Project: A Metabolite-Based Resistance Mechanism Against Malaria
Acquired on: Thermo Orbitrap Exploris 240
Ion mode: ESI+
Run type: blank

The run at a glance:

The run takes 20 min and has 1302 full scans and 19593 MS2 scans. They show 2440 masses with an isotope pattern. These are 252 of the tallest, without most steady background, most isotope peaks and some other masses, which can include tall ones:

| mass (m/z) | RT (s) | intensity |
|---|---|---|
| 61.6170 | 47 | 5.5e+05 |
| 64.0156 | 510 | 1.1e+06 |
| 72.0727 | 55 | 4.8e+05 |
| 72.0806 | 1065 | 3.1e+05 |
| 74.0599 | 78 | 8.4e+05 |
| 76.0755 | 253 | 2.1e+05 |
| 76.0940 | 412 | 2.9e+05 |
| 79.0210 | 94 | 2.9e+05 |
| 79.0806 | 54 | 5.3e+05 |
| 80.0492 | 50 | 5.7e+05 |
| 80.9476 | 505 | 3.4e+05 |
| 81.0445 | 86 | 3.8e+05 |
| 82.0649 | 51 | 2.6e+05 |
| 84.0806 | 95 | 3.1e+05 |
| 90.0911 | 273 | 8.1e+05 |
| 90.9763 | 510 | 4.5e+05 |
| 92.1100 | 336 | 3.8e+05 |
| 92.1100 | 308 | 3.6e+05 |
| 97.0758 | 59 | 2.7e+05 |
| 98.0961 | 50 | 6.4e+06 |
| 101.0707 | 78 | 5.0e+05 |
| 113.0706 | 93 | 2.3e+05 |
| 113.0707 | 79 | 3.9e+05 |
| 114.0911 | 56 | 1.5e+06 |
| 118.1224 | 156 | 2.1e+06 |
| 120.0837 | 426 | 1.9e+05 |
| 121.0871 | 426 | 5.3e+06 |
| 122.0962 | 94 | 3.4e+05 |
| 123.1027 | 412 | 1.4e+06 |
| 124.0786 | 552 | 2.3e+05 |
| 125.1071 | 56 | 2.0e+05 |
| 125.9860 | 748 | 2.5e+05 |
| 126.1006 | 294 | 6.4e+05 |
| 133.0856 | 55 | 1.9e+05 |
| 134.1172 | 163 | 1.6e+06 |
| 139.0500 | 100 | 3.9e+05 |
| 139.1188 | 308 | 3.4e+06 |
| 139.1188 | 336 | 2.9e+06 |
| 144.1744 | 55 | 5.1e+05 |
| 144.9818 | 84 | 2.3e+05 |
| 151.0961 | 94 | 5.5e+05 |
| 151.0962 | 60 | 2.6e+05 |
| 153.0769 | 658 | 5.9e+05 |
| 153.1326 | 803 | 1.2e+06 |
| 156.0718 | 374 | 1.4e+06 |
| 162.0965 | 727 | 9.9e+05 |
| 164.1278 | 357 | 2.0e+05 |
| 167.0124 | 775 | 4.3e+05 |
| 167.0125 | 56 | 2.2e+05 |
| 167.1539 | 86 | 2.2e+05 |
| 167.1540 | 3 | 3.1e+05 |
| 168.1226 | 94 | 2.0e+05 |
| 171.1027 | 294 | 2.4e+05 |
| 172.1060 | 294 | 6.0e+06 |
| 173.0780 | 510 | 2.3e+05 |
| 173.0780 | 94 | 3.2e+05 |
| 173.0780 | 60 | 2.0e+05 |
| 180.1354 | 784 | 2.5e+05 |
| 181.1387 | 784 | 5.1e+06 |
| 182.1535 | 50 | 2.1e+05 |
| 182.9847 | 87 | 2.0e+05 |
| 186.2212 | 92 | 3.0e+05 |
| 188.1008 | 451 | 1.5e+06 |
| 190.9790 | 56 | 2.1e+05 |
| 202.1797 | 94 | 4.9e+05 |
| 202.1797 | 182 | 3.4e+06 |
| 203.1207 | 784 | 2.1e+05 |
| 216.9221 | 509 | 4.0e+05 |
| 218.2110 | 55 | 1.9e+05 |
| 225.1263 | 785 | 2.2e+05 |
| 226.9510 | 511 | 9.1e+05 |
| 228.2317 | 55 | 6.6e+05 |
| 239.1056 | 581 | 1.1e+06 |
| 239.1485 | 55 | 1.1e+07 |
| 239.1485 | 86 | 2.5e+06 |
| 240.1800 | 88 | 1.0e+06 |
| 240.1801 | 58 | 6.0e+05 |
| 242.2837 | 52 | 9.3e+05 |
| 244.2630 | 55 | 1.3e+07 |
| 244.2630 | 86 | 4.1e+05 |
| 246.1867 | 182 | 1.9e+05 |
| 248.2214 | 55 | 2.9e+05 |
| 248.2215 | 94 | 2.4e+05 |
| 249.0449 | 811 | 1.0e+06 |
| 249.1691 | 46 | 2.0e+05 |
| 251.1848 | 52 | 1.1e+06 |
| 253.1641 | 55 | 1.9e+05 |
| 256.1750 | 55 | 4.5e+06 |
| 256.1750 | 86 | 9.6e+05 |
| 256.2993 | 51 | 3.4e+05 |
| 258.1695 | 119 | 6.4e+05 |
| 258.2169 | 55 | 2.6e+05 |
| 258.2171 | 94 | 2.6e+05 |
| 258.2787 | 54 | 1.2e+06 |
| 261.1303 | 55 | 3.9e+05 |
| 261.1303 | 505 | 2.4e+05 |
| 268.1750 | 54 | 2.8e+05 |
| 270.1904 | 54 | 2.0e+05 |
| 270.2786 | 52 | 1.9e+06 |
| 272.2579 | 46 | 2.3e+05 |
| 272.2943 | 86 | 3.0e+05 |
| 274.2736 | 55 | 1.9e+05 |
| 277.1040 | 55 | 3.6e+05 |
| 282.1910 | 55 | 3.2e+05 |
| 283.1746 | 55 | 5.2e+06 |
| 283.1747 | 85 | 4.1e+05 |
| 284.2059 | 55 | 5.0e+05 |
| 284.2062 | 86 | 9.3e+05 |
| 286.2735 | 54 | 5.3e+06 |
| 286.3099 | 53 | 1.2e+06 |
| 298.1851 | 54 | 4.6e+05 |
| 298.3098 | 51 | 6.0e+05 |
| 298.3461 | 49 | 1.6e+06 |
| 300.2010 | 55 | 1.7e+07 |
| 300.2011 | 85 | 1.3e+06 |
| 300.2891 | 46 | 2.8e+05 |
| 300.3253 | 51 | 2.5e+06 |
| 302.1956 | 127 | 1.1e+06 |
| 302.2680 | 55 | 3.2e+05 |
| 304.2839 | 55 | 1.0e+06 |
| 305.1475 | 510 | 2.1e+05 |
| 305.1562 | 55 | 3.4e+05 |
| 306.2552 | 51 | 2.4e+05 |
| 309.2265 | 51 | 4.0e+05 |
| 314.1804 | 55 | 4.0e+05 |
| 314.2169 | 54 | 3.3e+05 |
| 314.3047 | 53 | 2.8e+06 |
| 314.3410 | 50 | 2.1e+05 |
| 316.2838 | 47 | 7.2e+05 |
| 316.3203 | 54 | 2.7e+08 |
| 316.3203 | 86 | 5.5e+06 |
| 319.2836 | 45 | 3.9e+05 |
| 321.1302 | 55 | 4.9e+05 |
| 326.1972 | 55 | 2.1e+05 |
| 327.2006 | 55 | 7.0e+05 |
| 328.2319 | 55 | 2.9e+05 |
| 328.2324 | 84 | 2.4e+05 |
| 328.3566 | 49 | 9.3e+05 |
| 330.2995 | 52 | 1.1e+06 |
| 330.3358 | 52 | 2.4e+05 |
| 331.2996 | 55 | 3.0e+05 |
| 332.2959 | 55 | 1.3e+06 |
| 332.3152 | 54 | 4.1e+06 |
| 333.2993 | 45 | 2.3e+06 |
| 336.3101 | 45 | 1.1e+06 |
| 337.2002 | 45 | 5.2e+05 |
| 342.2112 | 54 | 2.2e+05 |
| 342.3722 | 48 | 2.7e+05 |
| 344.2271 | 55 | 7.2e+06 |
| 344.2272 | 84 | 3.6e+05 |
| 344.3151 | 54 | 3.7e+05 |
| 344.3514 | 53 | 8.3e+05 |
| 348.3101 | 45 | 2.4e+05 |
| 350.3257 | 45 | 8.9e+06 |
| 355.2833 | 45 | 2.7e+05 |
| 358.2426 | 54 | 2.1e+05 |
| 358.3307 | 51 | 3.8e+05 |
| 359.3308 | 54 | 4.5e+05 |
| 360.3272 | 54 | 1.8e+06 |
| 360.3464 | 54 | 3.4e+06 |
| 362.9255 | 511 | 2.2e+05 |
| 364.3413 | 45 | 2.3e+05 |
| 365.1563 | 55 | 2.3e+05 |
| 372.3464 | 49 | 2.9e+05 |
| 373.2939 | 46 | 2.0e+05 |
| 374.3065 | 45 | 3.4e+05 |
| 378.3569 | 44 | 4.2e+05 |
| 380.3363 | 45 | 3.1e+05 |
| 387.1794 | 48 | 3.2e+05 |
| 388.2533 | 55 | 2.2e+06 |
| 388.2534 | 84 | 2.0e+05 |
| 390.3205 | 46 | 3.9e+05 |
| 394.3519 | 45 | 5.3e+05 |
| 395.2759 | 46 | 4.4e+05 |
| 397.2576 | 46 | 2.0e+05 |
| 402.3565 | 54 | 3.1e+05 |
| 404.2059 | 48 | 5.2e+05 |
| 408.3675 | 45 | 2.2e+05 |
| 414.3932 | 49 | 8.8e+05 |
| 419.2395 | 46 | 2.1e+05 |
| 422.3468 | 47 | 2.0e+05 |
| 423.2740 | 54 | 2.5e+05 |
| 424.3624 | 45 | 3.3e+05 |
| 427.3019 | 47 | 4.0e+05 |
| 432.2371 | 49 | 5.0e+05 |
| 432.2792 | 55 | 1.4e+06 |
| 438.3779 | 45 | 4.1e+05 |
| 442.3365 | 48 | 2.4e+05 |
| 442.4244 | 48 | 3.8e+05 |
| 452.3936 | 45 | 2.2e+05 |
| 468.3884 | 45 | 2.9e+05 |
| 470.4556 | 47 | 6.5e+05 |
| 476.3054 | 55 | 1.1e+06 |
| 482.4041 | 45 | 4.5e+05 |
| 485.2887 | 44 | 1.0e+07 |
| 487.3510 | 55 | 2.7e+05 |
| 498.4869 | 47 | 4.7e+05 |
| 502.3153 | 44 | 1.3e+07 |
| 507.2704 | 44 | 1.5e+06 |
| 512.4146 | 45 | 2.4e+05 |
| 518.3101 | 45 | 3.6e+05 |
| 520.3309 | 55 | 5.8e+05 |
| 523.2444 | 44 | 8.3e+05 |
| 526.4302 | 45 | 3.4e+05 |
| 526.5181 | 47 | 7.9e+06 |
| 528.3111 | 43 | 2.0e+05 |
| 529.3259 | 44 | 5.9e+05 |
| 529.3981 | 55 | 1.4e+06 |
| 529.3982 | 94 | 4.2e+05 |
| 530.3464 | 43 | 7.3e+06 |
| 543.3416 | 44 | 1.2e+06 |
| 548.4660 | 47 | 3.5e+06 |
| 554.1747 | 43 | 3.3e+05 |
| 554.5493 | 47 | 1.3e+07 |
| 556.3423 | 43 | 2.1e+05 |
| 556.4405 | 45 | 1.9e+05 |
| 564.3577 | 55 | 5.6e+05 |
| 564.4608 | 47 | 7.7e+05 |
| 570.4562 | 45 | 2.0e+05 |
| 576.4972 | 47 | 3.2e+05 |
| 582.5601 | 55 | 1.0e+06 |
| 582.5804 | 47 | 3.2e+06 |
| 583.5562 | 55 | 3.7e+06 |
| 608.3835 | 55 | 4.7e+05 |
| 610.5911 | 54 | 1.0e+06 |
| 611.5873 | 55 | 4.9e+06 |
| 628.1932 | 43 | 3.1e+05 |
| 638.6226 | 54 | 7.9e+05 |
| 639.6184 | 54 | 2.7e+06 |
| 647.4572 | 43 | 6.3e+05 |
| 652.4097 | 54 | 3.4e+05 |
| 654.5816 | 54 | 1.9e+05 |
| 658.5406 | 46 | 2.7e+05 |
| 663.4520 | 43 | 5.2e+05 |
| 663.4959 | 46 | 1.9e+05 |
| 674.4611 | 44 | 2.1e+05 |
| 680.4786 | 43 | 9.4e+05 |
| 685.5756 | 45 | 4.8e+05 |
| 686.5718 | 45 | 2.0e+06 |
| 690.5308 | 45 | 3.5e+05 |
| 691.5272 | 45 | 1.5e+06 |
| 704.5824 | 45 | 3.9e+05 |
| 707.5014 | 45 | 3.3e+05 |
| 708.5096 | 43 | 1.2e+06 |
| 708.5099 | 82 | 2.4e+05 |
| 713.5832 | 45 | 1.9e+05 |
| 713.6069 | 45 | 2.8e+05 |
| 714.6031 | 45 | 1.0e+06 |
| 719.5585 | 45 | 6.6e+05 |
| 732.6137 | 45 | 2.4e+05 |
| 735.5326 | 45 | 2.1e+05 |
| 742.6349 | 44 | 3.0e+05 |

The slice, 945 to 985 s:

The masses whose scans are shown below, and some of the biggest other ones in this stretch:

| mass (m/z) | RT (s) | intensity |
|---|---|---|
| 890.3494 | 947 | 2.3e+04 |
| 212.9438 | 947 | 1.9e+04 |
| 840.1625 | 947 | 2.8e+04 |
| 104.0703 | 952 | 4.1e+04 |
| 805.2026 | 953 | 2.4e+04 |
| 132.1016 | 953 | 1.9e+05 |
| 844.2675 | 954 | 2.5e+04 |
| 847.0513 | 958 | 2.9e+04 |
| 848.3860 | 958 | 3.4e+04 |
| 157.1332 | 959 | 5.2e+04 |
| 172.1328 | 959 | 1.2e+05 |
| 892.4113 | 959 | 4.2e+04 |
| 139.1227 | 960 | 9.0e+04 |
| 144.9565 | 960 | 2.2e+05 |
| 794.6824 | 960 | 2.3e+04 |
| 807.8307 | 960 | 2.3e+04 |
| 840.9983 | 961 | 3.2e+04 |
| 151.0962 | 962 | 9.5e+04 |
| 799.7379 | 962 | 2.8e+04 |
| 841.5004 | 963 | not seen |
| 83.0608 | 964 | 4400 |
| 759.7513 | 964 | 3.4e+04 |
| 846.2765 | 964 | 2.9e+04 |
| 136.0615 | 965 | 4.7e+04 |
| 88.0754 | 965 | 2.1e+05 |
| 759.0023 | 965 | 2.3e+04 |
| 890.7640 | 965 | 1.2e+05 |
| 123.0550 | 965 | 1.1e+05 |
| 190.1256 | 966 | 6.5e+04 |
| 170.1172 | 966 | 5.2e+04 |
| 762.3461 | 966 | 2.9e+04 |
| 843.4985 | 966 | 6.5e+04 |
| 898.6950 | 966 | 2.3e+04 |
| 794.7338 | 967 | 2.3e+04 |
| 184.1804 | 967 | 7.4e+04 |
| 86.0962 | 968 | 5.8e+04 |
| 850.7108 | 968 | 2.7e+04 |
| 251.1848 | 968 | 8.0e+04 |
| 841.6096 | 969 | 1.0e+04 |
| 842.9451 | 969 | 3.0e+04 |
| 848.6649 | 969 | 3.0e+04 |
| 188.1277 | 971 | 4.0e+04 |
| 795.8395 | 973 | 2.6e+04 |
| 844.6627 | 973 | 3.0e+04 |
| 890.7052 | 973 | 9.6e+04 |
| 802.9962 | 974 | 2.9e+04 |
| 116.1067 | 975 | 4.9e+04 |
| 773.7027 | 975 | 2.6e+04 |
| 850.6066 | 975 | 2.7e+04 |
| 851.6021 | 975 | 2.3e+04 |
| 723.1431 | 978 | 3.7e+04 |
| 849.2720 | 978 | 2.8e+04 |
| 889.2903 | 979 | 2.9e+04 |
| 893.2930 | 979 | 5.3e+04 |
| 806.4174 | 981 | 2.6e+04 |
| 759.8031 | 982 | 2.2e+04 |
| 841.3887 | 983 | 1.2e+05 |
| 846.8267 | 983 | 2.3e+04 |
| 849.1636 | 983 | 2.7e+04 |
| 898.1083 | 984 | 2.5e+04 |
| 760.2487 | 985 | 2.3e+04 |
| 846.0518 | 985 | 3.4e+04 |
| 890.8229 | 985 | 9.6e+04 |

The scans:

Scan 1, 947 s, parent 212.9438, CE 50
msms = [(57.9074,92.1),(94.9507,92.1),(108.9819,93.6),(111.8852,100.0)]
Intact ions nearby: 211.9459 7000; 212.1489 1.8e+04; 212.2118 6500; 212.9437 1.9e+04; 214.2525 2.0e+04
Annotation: Reads as inorganic or metal-containing ion. (p = 0.65)

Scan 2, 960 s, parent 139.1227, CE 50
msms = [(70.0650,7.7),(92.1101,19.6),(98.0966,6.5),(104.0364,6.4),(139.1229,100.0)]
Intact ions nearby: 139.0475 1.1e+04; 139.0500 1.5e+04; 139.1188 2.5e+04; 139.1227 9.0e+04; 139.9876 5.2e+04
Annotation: Ion formula C8H15N2+; adduct and structure open. A better scan would help confirm this.

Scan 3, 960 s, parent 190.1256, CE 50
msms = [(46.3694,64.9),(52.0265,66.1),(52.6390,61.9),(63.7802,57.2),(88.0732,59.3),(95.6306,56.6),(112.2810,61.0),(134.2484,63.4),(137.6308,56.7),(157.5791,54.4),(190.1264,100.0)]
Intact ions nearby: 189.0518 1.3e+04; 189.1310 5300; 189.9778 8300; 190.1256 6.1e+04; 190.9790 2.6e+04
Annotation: Ion formula C9H20NOS+; adduct and structure open. A better scan would help confirm this. Much of the strong signal is not assigned to this ion.

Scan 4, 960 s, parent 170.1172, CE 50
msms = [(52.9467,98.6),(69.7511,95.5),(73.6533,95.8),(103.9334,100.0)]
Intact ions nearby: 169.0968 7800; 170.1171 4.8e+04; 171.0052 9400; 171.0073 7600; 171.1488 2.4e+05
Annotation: Ion formula C9H16NO2+; adduct and structure open. A better scan would help confirm this. Much of the strong signal is not assigned to this ion.

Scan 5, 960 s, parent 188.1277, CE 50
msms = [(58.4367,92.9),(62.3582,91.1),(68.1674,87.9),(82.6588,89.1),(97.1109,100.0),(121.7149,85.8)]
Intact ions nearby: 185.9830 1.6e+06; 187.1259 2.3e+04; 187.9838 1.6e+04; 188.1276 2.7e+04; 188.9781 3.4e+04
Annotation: Ion formula probably C9H18NO3+. This ion alone may not settle the call. Much of the strong signal is not assigned to this ion. The spectrum may be mixed.

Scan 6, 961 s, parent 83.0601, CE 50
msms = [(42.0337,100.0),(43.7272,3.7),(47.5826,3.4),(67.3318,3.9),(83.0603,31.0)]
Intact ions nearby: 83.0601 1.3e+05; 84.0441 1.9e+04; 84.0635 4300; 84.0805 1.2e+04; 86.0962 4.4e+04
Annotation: Ion formula C4H7N2+; adduct and structure open. A better scan would help confirm this. (p = 0.93).
Peaks: 42.0337 C2H4N+ (C2H3N lost); 83.0603 C4H7N2+ precursor

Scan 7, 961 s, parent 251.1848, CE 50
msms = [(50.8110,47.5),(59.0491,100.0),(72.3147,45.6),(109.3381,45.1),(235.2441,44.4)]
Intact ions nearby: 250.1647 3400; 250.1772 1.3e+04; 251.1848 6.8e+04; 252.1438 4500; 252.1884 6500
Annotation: Ion formula probably C12H27O5+. A better scan would help confirm this. Much of the strong signal is not assigned to this ion.

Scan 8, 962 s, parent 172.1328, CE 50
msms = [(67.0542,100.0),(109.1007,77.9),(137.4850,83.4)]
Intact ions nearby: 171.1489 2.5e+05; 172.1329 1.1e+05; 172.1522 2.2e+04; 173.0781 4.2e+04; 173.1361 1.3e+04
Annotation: Ion formula C9H18NO2+; adduct and structure open. (p = 1.00).
Peaks: 67.0542 C5H7+; 109.1007 C8H13+ (CH5NO2 lost)

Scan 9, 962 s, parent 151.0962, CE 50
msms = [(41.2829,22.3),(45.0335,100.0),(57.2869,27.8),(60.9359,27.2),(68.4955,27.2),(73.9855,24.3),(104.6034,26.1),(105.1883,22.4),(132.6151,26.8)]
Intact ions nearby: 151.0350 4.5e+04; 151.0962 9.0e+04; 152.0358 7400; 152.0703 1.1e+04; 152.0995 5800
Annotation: Ion formula C6H15O4+; adduct and structure open. Much of the strong signal is not assigned to this ion.

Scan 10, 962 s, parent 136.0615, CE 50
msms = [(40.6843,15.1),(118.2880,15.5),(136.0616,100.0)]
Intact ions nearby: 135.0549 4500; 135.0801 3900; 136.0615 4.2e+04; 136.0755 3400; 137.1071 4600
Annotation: Ion formula probably C5H6N5+. May be an in-source fragment.

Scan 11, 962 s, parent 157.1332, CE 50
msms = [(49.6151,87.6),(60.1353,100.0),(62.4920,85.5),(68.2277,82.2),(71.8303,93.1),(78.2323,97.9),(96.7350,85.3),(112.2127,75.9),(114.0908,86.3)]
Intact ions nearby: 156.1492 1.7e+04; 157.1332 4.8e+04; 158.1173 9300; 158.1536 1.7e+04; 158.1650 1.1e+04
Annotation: Ion formula probably C8H17N2O+. A better scan would help confirm this. Much of the strong signal is not assigned to this ion.

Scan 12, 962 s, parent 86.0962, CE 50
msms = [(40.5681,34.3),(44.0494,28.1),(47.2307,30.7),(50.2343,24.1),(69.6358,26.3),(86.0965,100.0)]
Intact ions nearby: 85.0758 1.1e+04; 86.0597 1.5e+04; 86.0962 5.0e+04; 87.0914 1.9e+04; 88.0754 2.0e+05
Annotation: Ion formula C5H12N+; adduct and structure open. A better scan would help confirm this.

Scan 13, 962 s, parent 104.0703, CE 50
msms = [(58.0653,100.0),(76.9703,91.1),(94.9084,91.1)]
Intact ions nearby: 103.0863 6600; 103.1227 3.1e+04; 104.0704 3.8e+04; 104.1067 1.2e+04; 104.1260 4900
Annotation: C4H10NO2+; most likely C4H9NO2 as [M+H]+. No structure assigned.

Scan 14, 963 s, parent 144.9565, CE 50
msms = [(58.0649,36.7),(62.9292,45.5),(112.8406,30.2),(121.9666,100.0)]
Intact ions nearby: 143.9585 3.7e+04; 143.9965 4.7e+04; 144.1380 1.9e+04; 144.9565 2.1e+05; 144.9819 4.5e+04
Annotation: Reads as inorganic or metal-containing ion. (p = 0.80)

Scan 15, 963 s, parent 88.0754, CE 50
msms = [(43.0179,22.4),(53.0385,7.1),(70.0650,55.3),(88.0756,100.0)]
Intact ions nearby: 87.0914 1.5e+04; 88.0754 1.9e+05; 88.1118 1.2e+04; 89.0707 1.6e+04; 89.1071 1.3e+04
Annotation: C4H10NO+; most likely C4H9NO as [M+H]+. No structure assigned. (p = 0.78).
Chance of each structure for C4H9NO [M+H]+: 2-(1-Aziridinyl)ethanol, OCCN1CC1 (0.25); 3-aminobut-3-en-2-ol, C=C(N)C(C)O (0.03); other (0.72)
Peaks: 43.0179 C2H3O+ (C2H7N lost); 53.0385 C4H5+ (H2O + NH3 lost); 70.0650 C4H8N+ (H2O lost); 88.0756 C4H10NO+ precursor

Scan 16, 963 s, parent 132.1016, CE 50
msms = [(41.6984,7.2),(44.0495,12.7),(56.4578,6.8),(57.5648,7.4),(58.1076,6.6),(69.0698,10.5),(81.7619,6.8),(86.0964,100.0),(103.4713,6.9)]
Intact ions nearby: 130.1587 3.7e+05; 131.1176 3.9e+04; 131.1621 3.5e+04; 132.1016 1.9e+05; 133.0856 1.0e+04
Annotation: [M+H]+ of C6H13NO2; probably Leucine, CC(C)CC(N)C(=O)O or a near isomer. (p = 0.82). Likely class: Carboxylic acids and derivatives.
Peaks: 44.0495 C2H6N+ (C4H8O2 lost); 69.0698 C5H9+ (CH5NO2 lost); 86.0964 C5H12N+ (CH2O2 lost)

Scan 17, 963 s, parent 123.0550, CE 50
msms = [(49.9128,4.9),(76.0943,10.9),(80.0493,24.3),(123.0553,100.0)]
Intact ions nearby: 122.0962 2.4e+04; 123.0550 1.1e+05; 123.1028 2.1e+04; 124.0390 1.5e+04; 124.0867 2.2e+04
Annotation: C6H7N2O+; most likely C6H6N2O as [M+H]+. No structure assigned. (p = 0.73).
Chance of each structure for C6H6N2O [M+H]+: Nicotinamide, NC(=O)c1cccnc1 (0.32); Isonicotinamide, NC(=O)c1ccncc1 (0.08); 4H-pyrrolo[1,2-e][1,2,5]oxadiazine, C1=NOc2cccn2C1 (0.07); other (0.53)
Peaks: 80.0493 C5H6N+ (HNCO lost); 123.0553 C6H7N2O+ precursor

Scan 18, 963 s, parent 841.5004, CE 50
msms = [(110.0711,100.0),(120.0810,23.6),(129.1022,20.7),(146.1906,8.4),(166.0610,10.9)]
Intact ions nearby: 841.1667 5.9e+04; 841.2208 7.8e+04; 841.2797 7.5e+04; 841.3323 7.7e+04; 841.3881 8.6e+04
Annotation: No confident match or formula.

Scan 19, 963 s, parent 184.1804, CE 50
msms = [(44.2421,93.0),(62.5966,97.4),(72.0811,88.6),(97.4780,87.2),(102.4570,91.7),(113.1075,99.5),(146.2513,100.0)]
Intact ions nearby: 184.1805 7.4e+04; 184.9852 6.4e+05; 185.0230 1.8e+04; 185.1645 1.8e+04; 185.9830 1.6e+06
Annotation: Ion formula C10H22N3+; adduct and structure open. Much of the strong signal is not assigned to this ion.

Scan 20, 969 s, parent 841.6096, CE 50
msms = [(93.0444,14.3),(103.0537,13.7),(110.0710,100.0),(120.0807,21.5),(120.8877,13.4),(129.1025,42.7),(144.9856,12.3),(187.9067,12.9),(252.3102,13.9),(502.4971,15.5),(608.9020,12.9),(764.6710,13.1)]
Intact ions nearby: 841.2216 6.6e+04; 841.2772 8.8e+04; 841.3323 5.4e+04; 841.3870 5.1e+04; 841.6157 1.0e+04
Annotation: Not annotated. The spectrum may be mixed.

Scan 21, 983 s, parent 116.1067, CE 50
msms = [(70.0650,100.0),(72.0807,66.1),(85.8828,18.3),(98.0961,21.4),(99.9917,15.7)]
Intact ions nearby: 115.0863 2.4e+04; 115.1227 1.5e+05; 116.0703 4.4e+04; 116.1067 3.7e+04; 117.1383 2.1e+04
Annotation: Ion formula C6H14NO+; adduct and structure open. (p = 1.00).
Peaks: 70.0650 C4H8N+ (C2H6O lost); 72.0807 C4H10N+ (C2H4O lost); 98.0961 C6H12N+ (H2O lost)

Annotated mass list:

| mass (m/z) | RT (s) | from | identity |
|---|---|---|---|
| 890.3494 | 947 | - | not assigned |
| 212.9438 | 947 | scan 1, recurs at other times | probably an inorganic or metal-containing ion (perhaps background, or a peak's tail) |
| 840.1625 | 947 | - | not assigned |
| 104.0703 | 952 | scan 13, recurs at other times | probably C4H9NO2 [M+H]+ (perhaps background, or a peak's tail) |
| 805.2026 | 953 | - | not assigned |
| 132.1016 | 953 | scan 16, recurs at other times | likely Leucine or an isomer, C6H13NO2 [M+H]+ (perhaps background, or a peak's tail) |
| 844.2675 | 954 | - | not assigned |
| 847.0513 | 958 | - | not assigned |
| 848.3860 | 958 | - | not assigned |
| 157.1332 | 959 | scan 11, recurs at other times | tentatively C8H17N2O+ (the spectrum may be mixed) (perhaps background, or a peak's tail) |
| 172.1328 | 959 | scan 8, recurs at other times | C9H18NO2+ (perhaps background, or a peak's tail) |
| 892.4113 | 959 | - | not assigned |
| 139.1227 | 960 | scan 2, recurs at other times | probably C8H15N2+ (perhaps background, or a peak's tail) |
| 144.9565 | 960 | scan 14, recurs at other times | probably an inorganic or metal-containing ion (perhaps background, or a peak's tail) |
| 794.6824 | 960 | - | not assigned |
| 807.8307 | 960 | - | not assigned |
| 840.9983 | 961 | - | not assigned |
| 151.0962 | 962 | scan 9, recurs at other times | probably C6H15O4+ (the spectrum may be mixed) (perhaps background, or a peak's tail) |
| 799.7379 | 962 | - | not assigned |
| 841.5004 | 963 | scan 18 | not assigned |
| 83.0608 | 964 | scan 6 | probably C4H7N2+ |
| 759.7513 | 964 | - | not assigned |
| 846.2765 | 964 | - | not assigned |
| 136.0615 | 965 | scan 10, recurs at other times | tentatively C5H6N5+ (perhaps background, or a peak's tail) |
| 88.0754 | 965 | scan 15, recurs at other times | probably C4H9NO [M+H]+ (perhaps background, or a peak's tail) |
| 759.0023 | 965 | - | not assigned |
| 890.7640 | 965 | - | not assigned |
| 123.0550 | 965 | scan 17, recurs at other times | probably C6H6N2O [M+H]+ (perhaps background, or a peak's tail) |
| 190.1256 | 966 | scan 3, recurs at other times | probably C9H20NOS+ (the spectrum may be mixed) (perhaps background, or a peak's tail) |
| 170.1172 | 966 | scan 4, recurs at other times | probably C9H16NO2+ (the spectrum may be mixed) (perhaps background, or a peak's tail) |
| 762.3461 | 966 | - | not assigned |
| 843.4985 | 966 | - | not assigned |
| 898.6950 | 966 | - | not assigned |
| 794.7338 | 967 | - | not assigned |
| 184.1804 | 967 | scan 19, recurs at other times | probably C10H22N3+ (the spectrum may be mixed) (perhaps background, or a peak's tail) |
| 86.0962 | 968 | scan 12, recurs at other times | probably C5H12N+ (perhaps background, or a peak's tail) |
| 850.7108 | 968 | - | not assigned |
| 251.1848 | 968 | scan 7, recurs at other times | tentatively C12H27O5+ (the spectrum may be mixed) (perhaps background, or a peak's tail) |
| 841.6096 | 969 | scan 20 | not assigned |
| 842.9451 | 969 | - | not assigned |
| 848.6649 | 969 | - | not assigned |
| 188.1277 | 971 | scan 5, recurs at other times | tentatively C9H18NO3+ (the spectrum may be mixed) (perhaps background, or a peak's tail) |
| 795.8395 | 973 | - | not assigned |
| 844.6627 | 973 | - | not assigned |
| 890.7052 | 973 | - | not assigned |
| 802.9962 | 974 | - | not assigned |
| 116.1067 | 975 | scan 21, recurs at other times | C6H14NO+ (perhaps background, or a peak's tail) |
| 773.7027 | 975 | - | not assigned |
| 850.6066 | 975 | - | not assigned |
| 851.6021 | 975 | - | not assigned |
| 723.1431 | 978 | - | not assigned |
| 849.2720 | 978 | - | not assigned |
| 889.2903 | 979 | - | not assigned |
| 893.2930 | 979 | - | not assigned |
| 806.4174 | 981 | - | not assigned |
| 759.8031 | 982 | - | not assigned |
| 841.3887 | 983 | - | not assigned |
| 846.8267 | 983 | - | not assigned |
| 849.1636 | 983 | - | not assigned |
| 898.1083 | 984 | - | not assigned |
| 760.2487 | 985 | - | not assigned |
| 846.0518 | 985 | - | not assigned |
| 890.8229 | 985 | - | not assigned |